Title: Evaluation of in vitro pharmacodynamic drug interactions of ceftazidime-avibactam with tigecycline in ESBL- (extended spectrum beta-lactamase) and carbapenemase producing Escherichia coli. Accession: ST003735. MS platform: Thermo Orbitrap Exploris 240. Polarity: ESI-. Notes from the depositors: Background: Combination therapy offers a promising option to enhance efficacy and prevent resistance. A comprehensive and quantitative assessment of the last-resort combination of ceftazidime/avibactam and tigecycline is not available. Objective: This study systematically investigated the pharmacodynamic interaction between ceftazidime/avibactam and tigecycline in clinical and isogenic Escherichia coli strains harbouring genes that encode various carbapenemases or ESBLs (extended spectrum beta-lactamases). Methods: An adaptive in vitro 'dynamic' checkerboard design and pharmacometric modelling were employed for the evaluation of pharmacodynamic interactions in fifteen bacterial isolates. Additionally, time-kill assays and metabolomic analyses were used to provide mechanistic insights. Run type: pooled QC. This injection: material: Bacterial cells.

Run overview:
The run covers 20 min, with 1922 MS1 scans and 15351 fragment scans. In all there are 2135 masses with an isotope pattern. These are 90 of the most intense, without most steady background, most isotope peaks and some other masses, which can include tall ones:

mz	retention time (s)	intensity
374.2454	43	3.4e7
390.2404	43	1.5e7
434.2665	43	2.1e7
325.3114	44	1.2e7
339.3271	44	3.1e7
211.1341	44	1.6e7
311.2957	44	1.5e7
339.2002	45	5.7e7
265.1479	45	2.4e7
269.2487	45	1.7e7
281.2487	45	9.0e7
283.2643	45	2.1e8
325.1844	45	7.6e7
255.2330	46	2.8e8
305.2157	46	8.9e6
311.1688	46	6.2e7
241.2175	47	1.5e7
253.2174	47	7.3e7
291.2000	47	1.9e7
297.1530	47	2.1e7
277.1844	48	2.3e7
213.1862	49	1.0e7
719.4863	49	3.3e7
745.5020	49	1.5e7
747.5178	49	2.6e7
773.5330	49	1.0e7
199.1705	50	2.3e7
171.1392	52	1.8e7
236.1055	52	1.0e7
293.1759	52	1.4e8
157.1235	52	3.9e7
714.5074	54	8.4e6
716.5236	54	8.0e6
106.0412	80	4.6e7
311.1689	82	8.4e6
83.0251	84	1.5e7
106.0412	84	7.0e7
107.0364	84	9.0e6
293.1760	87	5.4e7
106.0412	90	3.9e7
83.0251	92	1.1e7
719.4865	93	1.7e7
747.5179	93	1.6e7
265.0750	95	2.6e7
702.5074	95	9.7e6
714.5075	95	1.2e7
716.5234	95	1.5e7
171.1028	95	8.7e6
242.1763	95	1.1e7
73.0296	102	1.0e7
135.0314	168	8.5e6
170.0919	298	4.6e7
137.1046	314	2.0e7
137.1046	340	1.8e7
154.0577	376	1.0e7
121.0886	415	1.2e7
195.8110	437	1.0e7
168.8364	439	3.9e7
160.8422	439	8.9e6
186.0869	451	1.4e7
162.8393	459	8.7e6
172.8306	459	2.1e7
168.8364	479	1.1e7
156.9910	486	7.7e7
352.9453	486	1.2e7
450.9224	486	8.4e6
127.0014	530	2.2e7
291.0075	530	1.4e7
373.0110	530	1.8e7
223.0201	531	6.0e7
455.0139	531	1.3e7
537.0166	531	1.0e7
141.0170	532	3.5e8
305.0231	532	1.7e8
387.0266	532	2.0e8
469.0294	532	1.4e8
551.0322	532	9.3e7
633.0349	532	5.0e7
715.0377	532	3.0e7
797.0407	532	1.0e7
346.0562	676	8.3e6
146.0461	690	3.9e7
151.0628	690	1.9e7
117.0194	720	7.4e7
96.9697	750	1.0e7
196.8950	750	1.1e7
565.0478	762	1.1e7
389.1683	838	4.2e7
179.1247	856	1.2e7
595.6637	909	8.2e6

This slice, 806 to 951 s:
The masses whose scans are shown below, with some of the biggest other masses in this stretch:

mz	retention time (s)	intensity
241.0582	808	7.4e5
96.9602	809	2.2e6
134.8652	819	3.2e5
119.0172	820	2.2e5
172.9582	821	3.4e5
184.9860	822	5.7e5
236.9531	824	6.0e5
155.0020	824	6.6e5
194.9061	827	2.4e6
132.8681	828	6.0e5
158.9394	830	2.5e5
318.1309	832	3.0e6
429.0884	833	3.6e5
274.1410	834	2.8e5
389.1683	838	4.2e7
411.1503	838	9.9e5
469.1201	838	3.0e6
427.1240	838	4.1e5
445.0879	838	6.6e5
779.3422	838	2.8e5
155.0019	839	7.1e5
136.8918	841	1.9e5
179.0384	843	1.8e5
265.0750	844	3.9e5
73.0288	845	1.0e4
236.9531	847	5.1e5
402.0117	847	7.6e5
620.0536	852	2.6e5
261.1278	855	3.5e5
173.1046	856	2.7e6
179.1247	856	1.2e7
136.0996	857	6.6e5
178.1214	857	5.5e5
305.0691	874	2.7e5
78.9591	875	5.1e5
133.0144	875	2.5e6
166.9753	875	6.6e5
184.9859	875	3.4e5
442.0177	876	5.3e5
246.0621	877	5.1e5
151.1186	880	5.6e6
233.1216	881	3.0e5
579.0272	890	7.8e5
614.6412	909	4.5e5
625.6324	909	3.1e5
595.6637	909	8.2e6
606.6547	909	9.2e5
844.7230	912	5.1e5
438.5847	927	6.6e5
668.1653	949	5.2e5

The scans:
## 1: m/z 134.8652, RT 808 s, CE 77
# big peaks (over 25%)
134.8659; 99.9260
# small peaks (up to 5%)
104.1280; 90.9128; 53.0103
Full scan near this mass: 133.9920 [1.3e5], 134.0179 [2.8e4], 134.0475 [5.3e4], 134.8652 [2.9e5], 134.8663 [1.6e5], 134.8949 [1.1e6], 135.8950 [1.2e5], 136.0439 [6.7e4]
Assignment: Reads as inorganic or metal-containing ion. The spectrum may be mixed.

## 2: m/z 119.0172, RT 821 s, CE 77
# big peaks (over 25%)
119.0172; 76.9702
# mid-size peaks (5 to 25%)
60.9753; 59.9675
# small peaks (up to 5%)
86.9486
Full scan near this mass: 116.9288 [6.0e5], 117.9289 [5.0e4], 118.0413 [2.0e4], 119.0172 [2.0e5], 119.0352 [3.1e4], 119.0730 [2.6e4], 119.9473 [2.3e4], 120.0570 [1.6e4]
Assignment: Ion formula probably C4H7O2S-. Likely class: Sulfonyls.
Peaks:
60.9753 CHOS- (loss of C3H6O)
76.9702 CHO2S- (loss of C3H6)
119.0172 C4H7O2S- precursor

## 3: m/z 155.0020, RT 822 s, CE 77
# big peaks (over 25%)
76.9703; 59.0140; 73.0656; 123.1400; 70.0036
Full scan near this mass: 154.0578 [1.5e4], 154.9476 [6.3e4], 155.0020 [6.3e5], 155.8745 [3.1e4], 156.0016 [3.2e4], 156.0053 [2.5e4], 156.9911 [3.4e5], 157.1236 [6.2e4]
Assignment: Composition C3H7O5S-; not identified further.

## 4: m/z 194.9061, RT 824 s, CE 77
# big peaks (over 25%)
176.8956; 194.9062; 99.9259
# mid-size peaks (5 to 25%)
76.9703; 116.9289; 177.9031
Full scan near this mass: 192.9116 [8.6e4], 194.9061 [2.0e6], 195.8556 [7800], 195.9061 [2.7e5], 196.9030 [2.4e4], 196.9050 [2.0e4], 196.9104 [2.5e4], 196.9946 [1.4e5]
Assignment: Reads as inorganic or metal-containing ion.

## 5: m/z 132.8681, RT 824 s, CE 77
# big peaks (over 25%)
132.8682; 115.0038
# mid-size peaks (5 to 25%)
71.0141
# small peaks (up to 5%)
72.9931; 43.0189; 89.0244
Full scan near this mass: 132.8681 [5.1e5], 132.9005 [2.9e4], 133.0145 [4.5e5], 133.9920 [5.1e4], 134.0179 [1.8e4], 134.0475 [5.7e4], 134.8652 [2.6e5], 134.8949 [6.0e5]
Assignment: No confident formula. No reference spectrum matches.

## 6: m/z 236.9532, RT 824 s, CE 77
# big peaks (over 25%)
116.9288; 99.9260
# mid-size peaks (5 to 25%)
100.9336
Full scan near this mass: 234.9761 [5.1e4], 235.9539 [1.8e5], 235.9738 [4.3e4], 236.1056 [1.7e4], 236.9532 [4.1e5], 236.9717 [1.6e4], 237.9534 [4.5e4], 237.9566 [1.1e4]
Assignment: Reads as inorganic or metal-containing ion. This scan alone may not settle the call.

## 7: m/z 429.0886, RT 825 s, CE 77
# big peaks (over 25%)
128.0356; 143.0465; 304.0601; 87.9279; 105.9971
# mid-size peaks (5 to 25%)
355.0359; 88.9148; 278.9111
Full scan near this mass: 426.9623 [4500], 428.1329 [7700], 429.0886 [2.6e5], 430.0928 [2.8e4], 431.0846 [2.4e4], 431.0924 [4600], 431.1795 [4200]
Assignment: No confident formula. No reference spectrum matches.

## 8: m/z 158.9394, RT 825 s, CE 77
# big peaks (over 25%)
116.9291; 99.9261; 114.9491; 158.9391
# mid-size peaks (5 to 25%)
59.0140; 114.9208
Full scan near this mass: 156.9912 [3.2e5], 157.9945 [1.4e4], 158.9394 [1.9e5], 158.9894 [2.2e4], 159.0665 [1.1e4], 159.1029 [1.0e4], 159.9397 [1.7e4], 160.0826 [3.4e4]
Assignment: Reads as inorganic or metal-containing ion.

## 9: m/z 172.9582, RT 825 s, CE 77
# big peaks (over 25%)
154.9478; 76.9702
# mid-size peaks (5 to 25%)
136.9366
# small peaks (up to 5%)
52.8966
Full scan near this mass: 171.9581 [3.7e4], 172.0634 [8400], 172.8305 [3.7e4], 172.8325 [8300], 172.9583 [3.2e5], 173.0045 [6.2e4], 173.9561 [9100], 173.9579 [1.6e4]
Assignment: Ion formula probably C2H5O5S2-. This scan alone may not settle the call.
Peaks:
76.9702 CHO2S- (loss of CH4O3S)
136.9366 C2HO3S2- (loss of 2 H2O)
154.9478 C2H3O4S2- (loss of H2O)

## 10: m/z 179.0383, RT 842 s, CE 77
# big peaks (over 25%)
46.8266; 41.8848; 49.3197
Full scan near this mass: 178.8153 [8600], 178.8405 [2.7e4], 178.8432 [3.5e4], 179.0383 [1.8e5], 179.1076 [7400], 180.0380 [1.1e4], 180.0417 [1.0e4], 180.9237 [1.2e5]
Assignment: Ion formula probably C6H11O4S-. This scan alone may not settle the call. Much of the strong signal is not assigned to this ion.

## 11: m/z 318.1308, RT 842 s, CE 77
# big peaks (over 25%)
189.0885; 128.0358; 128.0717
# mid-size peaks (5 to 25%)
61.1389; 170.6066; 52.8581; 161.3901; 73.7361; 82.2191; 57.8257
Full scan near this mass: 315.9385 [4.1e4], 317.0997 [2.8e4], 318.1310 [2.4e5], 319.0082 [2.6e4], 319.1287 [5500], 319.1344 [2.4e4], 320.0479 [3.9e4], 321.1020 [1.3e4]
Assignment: Composition C12H20N3O7-; not identified further. Likely class: Carboxylic acids and derivatives.
Peaks:
128.0358 C5H6NO3-
128.0717 C6H10NO2-
189.0885 C7H13N2O4-

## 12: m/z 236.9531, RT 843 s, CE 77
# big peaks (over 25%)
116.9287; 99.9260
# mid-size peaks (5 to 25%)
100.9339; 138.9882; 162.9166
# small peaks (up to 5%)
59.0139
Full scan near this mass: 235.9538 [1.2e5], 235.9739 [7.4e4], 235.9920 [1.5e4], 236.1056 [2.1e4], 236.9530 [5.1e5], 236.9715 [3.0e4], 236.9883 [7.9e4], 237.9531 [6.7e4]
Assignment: Reads as inorganic or metal-containing ion. This scan alone may not settle the call.

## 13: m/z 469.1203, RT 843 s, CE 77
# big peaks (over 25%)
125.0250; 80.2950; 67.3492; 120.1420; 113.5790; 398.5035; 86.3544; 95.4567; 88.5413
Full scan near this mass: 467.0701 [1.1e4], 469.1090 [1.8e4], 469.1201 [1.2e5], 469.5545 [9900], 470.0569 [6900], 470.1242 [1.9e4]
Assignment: Ion formula probably C17H25O15-. This scan alone may not settle the call. Much of the strong signal is not assigned to this ion.

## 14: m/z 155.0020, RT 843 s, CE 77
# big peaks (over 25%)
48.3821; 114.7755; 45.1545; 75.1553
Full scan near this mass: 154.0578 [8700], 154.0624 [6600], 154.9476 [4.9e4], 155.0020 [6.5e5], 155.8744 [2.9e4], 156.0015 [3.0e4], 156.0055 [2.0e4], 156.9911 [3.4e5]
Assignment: Ion formula probably C3H7O5S-. This scan alone may not settle the call.

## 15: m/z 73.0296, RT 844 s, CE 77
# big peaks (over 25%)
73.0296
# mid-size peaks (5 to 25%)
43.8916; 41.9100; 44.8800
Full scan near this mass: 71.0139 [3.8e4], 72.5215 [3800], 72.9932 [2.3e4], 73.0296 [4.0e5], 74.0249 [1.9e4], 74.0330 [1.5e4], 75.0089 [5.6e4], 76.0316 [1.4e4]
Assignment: Composition C3H5O2-; not identified further. This scan alone may not settle the call.

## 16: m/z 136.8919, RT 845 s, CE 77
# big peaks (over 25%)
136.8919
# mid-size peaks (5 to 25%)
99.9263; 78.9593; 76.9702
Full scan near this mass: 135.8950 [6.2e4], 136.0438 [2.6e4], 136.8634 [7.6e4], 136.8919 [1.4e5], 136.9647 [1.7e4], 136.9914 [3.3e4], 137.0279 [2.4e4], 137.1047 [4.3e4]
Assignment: Reads as inorganic or metal-containing ion. The spectrum may be mixed.

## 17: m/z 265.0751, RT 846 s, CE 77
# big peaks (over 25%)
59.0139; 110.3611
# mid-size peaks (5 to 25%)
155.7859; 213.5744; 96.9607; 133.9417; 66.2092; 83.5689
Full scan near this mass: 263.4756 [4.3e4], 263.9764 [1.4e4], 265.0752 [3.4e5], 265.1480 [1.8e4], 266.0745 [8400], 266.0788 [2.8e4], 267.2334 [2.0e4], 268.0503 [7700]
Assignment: Ion formula probably C10H17O6S-. Much of the strong signal is not assigned to this ion.

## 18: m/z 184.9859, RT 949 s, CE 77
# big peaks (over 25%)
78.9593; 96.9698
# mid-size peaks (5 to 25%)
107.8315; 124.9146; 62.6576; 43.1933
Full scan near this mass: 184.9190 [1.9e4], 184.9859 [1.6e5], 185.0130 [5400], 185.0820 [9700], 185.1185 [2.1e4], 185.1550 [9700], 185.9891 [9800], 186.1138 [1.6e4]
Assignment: Tentatively 3-phosphoglyceric acid, O=C(O)C(O)COP(=O)(O)O or a related isomer (C3H7O7P, [M-H]-).
Candidates for C3H7O7P [M-H]-, with the chance of each:
3-phosphoglyceric acid, O=C(O)C(O)COP(=O)(O)O 41%
2-phosphoglyceric acid, O=C(O)C(CO)OP(=O)(O)O 23%
(3-hydroperoxy-2-oxopropyl) dihydrogen phosphate, O=C(COO)COP(=O)(O)O 5%
something else 31%
Peaks:
78.9593 O3P-
96.9698 H2O4P- (loss of C3H4O3)

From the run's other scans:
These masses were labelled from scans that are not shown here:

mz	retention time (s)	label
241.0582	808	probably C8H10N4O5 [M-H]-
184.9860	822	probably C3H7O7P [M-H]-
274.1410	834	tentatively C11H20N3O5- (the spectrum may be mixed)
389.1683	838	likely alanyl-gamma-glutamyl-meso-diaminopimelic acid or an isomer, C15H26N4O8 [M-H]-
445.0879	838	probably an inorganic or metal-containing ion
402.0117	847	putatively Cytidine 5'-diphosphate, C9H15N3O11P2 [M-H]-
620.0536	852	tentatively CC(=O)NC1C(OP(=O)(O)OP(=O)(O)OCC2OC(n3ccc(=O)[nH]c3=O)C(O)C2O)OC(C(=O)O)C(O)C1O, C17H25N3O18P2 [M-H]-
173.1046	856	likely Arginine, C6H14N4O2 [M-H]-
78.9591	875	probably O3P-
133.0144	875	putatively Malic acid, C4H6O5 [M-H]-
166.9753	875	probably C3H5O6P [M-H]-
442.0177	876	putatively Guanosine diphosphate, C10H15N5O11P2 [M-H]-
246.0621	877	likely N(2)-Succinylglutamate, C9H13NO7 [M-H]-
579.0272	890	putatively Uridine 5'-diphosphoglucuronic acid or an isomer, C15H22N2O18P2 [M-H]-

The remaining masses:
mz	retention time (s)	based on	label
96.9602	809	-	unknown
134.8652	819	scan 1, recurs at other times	probably an inorganic or metal-containing ion (perhaps background, or a peak's tail)
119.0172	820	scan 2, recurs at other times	tentatively C4H7O2S- (perhaps background, or a peak's tail)
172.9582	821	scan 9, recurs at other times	tentatively C2H5O5S2- (perhaps background, or a peak's tail)
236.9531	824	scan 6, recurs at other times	probably an inorganic or metal-containing ion (perhaps background, or a peak's tail)
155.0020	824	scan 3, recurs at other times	probably C3H7O5S- (perhaps background, or a peak's tail)
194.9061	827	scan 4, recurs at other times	probably an inorganic or metal-containing ion (perhaps background, or a peak's tail)
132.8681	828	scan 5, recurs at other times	unknown (perhaps background, or a peak's tail)
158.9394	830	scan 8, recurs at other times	probably an inorganic or metal-containing ion (perhaps background, or a peak's tail)
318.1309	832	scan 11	C12H20N3O7-
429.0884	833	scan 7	unknown
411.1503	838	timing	probably [M+Na-2H]- of the molecule that gives 389.1683 (C15H26N4O8)
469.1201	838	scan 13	tentatively C17H25O15- (the spectrum may be mixed)
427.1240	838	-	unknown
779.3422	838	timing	probably [2M-H]- of the molecule that gives 389.1683 (C15H26N4O8)
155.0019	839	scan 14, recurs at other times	tentatively C3H7O5S- (perhaps background, or a peak's tail)
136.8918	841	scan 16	probably an inorganic or metal-containing ion
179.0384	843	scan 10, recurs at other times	tentatively C6H11O4S- (the spectrum may be mixed) (perhaps background, or a peak's tail)
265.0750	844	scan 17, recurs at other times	tentatively C10H17O6S- (the spectrum may be mixed) (perhaps background, or a peak's tail)
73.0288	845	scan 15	probably C3H5O2-
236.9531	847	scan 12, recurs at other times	probably an inorganic or metal-containing ion (perhaps background, or a peak's tail)
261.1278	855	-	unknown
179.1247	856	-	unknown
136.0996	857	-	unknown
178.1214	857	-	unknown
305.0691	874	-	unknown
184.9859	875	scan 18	tentatively 3-phosphoglyceric acid or an isomer, C3H7O7P [M-H]-
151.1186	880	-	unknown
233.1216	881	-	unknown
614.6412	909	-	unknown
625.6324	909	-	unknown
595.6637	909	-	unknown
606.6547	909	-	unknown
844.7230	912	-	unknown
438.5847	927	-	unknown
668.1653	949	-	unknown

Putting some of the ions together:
- At 838 s, 3 masses probably come from one molecule, likely alanyl-gamma-glutamyl-meso-diaminopimelic acid or an isomer (C15H26N4O8): 389.1683 [M-H]-, 411.1503 [M+Na-2H]- and 779.3422 [2M-H]-.